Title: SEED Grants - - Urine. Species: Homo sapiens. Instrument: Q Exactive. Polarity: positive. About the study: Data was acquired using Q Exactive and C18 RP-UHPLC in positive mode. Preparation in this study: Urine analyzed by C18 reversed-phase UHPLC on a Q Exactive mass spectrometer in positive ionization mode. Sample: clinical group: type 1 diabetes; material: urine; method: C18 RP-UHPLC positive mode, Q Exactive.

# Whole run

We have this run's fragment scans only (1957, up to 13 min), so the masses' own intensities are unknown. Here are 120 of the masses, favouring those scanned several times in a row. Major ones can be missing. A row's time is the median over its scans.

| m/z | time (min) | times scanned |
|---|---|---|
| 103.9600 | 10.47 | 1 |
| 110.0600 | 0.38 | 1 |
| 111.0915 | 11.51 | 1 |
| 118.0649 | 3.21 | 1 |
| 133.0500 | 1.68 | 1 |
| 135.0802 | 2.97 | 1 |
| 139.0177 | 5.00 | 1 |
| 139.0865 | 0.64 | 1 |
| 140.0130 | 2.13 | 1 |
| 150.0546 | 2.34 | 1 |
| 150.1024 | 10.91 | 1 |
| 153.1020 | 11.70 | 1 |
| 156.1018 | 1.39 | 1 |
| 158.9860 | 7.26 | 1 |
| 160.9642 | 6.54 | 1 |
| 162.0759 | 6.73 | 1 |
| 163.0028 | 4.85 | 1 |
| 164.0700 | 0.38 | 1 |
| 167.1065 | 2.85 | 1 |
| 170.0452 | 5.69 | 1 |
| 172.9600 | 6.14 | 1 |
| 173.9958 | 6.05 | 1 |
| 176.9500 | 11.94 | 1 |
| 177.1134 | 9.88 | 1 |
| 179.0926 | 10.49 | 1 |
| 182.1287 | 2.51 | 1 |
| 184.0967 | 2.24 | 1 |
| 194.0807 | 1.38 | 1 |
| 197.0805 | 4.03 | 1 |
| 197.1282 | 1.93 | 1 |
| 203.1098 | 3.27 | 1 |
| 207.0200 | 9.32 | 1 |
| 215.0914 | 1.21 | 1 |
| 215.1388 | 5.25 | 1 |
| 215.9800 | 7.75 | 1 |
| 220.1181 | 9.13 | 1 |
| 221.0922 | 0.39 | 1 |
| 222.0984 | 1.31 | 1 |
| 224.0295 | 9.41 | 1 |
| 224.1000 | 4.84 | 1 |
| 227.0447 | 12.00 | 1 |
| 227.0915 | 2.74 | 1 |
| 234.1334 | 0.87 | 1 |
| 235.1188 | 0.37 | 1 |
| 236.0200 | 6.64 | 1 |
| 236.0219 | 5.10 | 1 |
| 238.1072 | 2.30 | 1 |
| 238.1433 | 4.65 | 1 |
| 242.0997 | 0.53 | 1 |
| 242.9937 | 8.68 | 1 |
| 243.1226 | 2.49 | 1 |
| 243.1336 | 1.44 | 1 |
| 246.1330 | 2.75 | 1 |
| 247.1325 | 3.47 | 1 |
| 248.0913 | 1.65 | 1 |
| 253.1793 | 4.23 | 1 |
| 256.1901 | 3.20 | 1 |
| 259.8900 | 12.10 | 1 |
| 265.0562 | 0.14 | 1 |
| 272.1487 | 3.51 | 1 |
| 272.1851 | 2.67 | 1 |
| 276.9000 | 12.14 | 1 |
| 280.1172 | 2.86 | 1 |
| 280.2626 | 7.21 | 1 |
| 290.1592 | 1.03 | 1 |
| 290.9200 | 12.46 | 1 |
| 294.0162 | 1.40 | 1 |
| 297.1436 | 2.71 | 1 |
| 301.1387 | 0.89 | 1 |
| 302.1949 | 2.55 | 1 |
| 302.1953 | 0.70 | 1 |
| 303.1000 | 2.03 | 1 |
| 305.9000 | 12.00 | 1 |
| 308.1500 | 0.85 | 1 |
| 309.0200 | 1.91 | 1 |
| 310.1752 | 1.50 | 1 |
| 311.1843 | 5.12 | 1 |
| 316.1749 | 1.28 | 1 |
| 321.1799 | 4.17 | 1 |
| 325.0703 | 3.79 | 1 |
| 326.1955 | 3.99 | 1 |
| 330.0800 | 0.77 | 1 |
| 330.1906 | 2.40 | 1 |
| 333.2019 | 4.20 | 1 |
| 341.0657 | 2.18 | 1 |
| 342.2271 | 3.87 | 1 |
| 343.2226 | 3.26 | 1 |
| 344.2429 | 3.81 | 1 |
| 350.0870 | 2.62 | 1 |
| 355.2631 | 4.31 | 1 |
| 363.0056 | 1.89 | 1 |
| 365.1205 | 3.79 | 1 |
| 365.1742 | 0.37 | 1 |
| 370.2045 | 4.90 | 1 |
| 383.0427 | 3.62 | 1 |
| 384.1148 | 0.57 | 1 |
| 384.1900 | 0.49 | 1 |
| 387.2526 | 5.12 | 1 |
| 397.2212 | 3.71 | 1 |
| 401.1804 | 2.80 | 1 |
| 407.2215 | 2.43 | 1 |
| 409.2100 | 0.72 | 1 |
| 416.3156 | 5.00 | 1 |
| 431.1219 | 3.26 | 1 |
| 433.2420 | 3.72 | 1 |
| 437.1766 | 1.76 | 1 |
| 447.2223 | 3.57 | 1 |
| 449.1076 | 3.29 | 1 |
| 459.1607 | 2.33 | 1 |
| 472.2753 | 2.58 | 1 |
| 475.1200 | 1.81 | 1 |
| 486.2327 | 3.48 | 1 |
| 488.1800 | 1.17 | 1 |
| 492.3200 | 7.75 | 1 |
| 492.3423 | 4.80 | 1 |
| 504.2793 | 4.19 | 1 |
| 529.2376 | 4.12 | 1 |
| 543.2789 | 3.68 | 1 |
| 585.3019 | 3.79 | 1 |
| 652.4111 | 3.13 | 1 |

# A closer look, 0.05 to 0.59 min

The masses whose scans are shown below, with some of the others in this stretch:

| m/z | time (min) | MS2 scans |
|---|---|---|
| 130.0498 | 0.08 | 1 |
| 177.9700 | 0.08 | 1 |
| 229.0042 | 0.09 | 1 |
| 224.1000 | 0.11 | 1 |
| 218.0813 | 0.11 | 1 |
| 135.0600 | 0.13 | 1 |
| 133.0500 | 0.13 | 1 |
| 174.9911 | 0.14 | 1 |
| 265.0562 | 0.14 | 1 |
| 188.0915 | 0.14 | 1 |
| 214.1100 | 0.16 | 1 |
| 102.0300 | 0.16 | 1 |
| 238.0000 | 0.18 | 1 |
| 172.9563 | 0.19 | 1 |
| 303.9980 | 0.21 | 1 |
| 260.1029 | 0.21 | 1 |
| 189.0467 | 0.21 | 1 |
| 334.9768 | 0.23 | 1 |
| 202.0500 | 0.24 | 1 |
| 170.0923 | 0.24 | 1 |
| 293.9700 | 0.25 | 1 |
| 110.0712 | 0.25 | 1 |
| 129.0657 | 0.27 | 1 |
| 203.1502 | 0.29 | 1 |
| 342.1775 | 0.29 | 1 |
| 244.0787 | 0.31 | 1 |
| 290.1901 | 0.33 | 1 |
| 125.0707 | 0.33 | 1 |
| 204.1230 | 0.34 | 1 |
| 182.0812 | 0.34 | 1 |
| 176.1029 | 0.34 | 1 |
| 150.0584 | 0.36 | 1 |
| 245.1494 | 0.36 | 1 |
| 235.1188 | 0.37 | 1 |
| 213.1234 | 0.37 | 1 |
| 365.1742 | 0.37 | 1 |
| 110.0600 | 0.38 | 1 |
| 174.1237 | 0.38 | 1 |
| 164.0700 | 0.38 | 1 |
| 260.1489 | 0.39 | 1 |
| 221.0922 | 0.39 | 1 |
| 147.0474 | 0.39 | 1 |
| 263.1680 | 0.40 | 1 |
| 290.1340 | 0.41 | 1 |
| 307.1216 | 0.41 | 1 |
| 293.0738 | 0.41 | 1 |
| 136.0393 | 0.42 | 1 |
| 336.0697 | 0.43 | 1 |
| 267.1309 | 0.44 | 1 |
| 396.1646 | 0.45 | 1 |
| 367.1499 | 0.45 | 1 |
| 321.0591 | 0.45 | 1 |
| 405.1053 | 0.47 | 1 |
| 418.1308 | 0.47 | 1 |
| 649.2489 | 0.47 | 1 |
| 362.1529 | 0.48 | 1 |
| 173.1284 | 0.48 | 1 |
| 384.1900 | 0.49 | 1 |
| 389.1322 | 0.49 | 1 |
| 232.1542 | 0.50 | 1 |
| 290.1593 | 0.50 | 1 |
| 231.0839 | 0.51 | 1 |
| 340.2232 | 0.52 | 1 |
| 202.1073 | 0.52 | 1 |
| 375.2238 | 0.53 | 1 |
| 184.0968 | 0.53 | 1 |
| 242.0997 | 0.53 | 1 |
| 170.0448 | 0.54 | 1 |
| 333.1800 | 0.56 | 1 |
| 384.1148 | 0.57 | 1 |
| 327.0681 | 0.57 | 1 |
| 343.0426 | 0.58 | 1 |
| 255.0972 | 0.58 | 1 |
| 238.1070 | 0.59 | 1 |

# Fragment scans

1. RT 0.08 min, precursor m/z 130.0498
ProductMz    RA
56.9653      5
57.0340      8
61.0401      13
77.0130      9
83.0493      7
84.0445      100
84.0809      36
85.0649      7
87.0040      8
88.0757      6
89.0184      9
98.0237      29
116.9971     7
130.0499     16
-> Ion C5H8NO3+, likely [M+H]+ of C5H7NO3; structure open.
Annotated peaks: 57.0340 C3H5O+; 84.0445 C4H6NO+; 98.0237 C4H4NO2+; 130.0499 C5H8NO3+ precursor

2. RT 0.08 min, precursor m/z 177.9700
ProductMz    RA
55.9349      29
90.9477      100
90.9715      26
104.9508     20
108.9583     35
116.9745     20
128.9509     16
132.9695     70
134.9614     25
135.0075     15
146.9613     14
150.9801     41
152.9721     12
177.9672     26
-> Likely inorganic or metal-containing ion.

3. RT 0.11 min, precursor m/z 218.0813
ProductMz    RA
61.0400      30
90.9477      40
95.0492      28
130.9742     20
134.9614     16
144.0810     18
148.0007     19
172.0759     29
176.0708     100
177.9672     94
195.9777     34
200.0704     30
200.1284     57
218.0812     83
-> Best ion formula, uncertain: C12H12NO3+.

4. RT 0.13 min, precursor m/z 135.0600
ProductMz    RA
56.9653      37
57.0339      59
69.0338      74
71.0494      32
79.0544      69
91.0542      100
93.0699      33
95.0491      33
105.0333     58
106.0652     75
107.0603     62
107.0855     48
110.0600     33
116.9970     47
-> Low-mass fragments fit 71.0494 C4H7O+, 57.0339 C3H5O+.

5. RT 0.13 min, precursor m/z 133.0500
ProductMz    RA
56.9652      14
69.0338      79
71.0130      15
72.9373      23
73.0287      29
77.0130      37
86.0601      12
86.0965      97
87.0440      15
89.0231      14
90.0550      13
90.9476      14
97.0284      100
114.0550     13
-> Losses from the precursor: 2 H2O to 97.0284, CH2O2 to 87.0440, C2H4O2 to 73.0287, CH2O2 + H2O to 69.0338. Low-mass fragments fit 89.0231 C3H5O3+, 87.0440 C4H7O2+, 73.0287 C3H5O2+, 71.0130 C3H3O2+, 69.0338 C4H5O+.

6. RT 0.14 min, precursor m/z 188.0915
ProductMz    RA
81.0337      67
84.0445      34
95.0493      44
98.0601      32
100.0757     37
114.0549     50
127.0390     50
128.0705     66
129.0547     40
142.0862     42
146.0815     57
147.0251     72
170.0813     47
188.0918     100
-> Ion C8H14NO4+, likely [M+H]+ of C8H13NO4; structure open.
Annotated peaks: 81.0337 C5H5O+; 84.0445 C4H6NO+; 95.0493 C6H7O+; 98.0601 C5H8NO+; 100.0757 C5H10NO+; 114.0549 C5H8NO2+; 127.0390 C6H7O3+; 128.0705 C6H10NO2+; 129.0547 C6H9O3+; 142.0862 C7H12NO2+; 146.0815 C6H12NO3+; 170.0813 C8H12NO3+; 188.0918 C8H14NO4+ precursor

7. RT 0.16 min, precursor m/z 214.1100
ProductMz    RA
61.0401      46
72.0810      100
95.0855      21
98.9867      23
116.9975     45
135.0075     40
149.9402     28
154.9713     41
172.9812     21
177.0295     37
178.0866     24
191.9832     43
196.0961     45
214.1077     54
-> Low-mass fragments fit 95.0855 C7H11+, 72.0810 C4H10N+.

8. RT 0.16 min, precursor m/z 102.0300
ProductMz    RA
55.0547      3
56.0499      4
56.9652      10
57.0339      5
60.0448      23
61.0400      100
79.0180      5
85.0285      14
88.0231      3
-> Low-mass fragments fit 85.0285 C4H5O2+.

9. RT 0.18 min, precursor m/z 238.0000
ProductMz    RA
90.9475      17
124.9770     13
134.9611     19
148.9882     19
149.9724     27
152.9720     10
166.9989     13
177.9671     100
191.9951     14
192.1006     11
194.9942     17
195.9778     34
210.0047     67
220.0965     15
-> Likely inorganic or metal-containing ion.

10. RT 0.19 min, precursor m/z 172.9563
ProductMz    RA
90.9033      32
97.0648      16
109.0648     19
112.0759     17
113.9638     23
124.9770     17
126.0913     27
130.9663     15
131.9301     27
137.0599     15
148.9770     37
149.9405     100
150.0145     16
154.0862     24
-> Likely inorganic or metal-containing ion. This scan alone may not settle the call.

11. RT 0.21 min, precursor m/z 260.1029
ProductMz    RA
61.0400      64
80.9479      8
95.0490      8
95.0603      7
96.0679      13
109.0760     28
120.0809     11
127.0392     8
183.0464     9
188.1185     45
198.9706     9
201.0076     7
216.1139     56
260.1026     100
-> Losses from the precursor: CO2 to 216.1139. Ranked ion formulas (unconfirmed): C13H14N3O3+, score 0.83. The first would be C13H13N3O3 as [M+H]+. Under C13H14N3O3+: fragment formulas: 216.1139 C12H14N3O+, 188.1185 C11H14N3+, 127.0392 C6H7O3+, 120.0809 C8H10N+, 109.0760 C6H9N2+, 95.0603 C5H7N2+, 95.0490 C6H7O+.

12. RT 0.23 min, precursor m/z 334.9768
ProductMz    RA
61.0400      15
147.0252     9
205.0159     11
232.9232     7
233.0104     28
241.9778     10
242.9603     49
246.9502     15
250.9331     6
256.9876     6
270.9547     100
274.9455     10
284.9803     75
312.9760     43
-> Likely inorganic or metal-containing ion.

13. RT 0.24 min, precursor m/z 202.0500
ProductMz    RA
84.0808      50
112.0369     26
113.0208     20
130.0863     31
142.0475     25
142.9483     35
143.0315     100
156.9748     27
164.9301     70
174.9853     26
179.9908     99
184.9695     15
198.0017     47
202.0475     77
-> No annotation.

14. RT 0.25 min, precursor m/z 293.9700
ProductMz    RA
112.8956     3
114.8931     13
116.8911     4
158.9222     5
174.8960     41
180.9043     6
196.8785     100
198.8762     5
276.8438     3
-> Likely inorganic or metal-containing ion.

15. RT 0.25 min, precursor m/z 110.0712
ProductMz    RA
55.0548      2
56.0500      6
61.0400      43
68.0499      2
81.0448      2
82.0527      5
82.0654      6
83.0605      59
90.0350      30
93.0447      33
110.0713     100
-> Ion C5H8N3+, likely [M+H]+ of C5H7N3; structure open.
Candidates for C5H7N3 [M+H]+, with the chance of each: 2-(1H-imidazol-5-yl)ethenamine, NC=Cc1cnc[nH]1: 6%; 3,4-diaminopyridine, N=c1cc[nH]cc1N: 4%; something else: 90%
Annotated peaks: 56.0500 C3H6N+; 68.0499 C4H6N+; 83.0605 C4H7N2+; 93.0447 C5H5N2+; 110.0713 C5H8N3+ precursor

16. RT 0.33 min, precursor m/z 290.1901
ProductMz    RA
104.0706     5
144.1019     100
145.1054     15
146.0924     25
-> Low-mass fragments fit 146.0924 C5H12N3O2+, 144.1019 C7H14NO2+, 104.0706 C4H10NO2+. Ranked ion formulas (unconfirmed): C13H28N3O2S+, score 0.11.

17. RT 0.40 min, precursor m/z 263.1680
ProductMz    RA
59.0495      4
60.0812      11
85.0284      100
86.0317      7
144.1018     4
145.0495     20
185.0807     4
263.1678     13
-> A weak lead: CAR 5:0;O, C12H23NO5, [M+H]+. The selected precursor is its M+1 isotope peak.

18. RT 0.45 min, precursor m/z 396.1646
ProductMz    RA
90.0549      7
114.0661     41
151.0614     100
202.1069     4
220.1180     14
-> Low-mass fragments fit 151.0614 C6H7N4O+, 114.0661 C4H8N3O+, 90.0549 C3H8NO2+.

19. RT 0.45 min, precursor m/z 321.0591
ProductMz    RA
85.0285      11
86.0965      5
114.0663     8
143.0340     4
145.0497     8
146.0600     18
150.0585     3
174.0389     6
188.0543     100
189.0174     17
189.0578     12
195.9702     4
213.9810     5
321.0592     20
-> Losses from the precursor: C5H8O4 to 189.0174. Low-mass fragments fit 85.0285 C4H5O2+. Ranked ion formulas (unconfirmed): C9H14N4O7P+, score 0.32.

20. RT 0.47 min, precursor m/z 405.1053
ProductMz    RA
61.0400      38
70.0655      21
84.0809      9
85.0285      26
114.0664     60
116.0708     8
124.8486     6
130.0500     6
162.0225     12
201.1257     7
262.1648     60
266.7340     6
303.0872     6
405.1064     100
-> Composition C17H22KN2O7+; not identified further. This ion alone may not settle the call.

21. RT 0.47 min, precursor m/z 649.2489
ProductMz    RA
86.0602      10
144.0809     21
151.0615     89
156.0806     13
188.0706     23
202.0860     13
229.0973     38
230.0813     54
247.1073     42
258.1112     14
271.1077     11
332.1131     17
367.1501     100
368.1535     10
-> Low-mass fragments fit 156.0806 C11H10N+, 144.0809 C10H10N+, 86.0602 C4H8NO+.

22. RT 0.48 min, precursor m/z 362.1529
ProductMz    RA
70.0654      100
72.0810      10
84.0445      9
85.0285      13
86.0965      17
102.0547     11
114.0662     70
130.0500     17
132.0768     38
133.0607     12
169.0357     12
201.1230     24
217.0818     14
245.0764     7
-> Low-mass fragments fit 130.0500 C5H8NO3+, 114.0662 C4H8N3O+, 102.0547 C4H8NO2+, 86.0965 C5H12N+, 85.0285 C4H5O2+, 84.0445 C4H6NO+, 72.0810 C4H10N+, 70.0654 C4H8N+. Commonly read as 86.0965 (leucine or isoleucine immonium), 70.0654 (proline immonium), though other structures fit. Ranked ion formulas (unconfirmed): C12H25N3NaO8+, score 0.28.

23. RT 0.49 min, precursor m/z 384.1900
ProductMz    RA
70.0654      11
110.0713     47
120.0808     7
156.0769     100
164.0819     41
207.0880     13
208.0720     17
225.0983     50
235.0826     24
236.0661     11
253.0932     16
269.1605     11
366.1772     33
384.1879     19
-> Tentatively CC(C)CC(NC(=O)C(Cc1cnc[nH]1)NC(=O)C(N)CC(=O)O)C(=O)O or a related isomer (C16H25N5O6, [M+H]+).
Annotated peaks: 70.0654 C4H8N+; 110.0713 C5H8N3+; 120.0808 C8H10N+; 156.0769 C6H10N3O2+; 164.0819 C8H10N3O+; 207.0880 C9H11N4O2+; 208.0720 C9H10N3O3+; 225.0983 C9H13N4O3+; 235.0826 C10H11N4O3+; 236.0661 C10H10N3O4+; 253.0932 C10H13N4O4+; 269.1605 C12H21N4O3+; 366.1772 C16H24N5O5+; 384.1879 C16H26N5O6+ precursor

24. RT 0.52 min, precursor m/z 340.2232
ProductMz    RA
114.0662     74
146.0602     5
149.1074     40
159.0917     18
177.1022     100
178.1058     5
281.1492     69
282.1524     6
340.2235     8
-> Losses from the precursor: C3H9N to 281.1492. Low-mass fragments fit 149.1074 C9H13N2+, 114.0662 C4H8N3O+. Ranked ion formulas (unconfirmed): C17H30N3O4+, score 0.44.

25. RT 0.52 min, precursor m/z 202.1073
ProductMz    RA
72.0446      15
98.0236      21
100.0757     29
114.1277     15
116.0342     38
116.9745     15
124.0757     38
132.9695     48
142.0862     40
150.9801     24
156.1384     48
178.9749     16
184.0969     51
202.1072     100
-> Ion C9H16NO4+, likely [M+H]+ of C9H15NO4; structure open.
Annotated peaks: 72.0446 C3H6NO+; 98.0236 C4H4NO2+; 100.0757 C5H10NO+; 114.1277 C7H16N+; 116.0342 C4H6NO3+; 124.0757 C7H10NO+; 142.0862 C7H12NO2+; 184.0969 C9H14NO3+; 202.1072 C9H16NO4+ precursor

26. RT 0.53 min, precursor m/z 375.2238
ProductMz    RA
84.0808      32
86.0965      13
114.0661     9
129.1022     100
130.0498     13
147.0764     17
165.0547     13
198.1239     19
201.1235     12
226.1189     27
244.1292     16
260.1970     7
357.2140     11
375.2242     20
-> Tentatively Leu-Lys-Asp, CC(C)CC(N)C(=O)NC(CCCCN)C(=O)NC(CC(=O)O)C(=O)O or a related isomer (C16H30N4O6, [M+H]+).
Annotated peaks: 84.0808 C5H10N+; 86.0965 C5H12N+; 114.0661 C4H8N3O+; 129.1022 C6H13N2O+; 130.0498 C5H8NO3+; 147.0764 C5H11N2O3+; 165.0547 C9H9O3+; 198.1239 C9H16N3O2+; 201.1235 C9H17N2O3+; 226.1189 C10H16N3O3+; 244.1292 C10H18N3O4+; 260.1970 C12H26N3O3+; 357.2140 C16H29N4O5+; 375.2242 C16H31N4O6+ precursor

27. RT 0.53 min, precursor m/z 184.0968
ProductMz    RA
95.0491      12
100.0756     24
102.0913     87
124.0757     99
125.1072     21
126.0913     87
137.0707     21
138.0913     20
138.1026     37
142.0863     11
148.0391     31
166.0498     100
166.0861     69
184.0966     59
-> Composition C9H14NO3+; not identified further.
Annotated peaks: 95.0491 C6H7O+; 100.0756 C5H10NO+; 102.0913 C5H12NO+; 124.0757 C7H10NO+; 126.0913 C7H12NO+; 138.0913 C8H12NO+; 142.0863 C7H12NO2+; 166.0861 C9H12NO2+; 184.0966 C9H14NO3+ precursor

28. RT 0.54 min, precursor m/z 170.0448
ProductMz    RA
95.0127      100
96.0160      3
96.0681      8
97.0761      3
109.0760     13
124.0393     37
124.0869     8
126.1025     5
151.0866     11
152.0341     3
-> [M+H]+ of C7H7NO4; best candidate, uncertain: N-(2-furoyl)glycine, O=C(O)CNC(=O)c1ccco1. This scan alone may not settle the call.
Candidates for C7H7NO4 [M+H]+, with the chance of each: N-(2-furoyl)glycine, O=C(O)CNC(=O)c1ccco1: 55%; something else: 45%
Annotated peaks: 95.0127 C5H3O2+; 124.0393 C6H6NO2+

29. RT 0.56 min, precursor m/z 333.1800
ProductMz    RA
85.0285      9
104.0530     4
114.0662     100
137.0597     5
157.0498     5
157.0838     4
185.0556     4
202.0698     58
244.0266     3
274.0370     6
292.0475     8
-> Low-mass fragments fit 114.0662 C4H8N3O+, 85.0285 C4H5O2+.

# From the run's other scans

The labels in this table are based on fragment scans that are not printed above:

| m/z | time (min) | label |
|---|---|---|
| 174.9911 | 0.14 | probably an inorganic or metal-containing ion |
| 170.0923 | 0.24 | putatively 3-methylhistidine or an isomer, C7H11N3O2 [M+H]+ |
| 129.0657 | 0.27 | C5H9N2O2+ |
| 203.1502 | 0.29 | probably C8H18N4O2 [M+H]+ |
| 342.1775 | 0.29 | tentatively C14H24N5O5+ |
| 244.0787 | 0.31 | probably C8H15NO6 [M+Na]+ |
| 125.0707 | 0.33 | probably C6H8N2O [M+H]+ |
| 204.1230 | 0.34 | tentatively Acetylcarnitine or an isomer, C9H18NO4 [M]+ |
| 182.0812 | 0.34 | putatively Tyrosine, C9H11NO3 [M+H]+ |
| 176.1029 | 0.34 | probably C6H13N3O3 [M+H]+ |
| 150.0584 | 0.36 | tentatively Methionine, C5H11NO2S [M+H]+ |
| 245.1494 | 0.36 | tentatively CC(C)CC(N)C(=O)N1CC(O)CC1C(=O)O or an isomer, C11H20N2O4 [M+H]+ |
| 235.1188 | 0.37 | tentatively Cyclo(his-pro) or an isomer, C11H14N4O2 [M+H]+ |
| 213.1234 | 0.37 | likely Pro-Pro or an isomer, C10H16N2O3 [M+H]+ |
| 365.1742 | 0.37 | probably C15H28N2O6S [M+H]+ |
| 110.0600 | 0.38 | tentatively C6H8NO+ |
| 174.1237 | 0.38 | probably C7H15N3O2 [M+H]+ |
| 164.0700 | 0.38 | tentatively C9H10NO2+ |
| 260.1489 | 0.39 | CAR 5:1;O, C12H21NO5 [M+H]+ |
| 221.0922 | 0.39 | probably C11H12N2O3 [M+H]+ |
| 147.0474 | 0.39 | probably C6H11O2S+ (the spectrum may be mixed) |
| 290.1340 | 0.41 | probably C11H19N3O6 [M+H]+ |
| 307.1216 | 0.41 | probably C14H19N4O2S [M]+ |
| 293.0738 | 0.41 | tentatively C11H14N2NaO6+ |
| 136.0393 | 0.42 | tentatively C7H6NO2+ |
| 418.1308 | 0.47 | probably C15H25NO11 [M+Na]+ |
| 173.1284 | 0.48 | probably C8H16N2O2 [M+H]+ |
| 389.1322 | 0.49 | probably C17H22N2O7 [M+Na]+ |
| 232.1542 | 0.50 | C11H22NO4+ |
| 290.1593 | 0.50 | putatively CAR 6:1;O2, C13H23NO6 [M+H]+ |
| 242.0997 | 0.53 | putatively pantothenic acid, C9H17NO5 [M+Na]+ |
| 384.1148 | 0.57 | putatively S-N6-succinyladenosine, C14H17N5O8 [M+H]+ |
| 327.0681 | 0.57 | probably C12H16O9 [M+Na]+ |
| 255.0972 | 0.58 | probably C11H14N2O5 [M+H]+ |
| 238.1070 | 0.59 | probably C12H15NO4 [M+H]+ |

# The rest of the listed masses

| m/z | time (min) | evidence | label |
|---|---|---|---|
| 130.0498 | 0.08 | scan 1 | probably C5H7NO3 [M+H]+ |
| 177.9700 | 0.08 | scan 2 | probably an inorganic or metal-containing ion |
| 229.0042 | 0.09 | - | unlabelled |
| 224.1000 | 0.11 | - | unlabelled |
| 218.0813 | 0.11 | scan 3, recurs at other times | tentatively C12H12NO3+ (perhaps background, or a peak's tail) |
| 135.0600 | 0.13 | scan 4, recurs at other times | unlabelled (perhaps background, or a peak's tail) |
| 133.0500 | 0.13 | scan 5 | unlabelled |
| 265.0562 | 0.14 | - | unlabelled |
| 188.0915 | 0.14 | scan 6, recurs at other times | probably C8H13NO4 [M+H]+ (perhaps background, or a peak's tail) |
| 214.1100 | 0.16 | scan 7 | unlabelled |
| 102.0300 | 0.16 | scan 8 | unlabelled |
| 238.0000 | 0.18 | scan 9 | probably an inorganic or metal-containing ion |
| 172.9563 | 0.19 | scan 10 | probably an inorganic or metal-containing ion |
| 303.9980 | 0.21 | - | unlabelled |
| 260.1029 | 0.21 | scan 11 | unlabelled |
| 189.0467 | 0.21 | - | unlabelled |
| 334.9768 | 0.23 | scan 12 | probably an inorganic or metal-containing ion |
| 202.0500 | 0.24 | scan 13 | unlabelled |
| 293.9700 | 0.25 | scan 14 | probably an inorganic or metal-containing ion |
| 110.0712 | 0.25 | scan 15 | probably C5H7N3 [M+H]+ |
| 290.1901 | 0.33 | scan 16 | unlabelled |
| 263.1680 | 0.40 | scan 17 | perhaps an isotope peak of C12H24NO5+ |
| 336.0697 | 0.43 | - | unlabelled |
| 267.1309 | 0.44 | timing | probably [M+Na]+ of the molecule that gives 245.1494 (tentatively CC(C)CC(N)C(=O)N1CC(O)CC1C(=O)O or an isomer) |
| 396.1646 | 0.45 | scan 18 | unlabelled |
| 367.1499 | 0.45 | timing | probably [M+H]+ of the molecule that gives 389.1322 (C17H22N2O7) |
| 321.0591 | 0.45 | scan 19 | unlabelled |
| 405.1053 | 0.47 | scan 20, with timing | probably [M+K]+ of the molecule that gives 389.1322 (C17H22N2O7) |
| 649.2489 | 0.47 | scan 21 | unlabelled |
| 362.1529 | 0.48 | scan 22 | unlabelled |
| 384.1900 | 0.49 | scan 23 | tentatively CC(C)CC(NC(=O)C(Cc1cnc[nH]1)NC(=O)C(N)CC(=O)O)C(=O)O or an isomer, C16H25N5O6 [M+H]+ |
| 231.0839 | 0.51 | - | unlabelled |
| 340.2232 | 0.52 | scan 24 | unlabelled |
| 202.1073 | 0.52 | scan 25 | probably C9H15NO4 [M+H]+ |
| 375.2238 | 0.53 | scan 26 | tentatively Leu-Lys-Asp or an isomer, C16H30N4O6 [M+H]+ |
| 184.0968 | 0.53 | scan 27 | C9H14NO3+ |
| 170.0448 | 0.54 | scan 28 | tentatively N-(2-furoyl)glycine, C7H7NO4 [M+H]+ |
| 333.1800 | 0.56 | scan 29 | unlabelled |
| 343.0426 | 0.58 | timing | probably [M+K]+ of the molecule that gives 327.0681 (C12H16O9) |

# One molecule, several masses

- At 0.36 min, 2 masses probably come from one molecule, tentatively CC(C)CC(N)C(=O)N1CC(O)CC1C(=O)O or an isomer (C11H20N2O4): 245.1494 [M+H]+ and 267.1309 [M+Na]+.
- At 0.49 min, 3 masses probably come from one molecule, C17H22N2O7: 389.1322 [M+Na]+, 367.1499 [M+H]+ and 405.1053 [M+K]+.
- At 0.57 min, 2 masses probably come from one molecule, C12H16O9: 327.0681 [M+Na]+ and 343.0426 [M+K]+.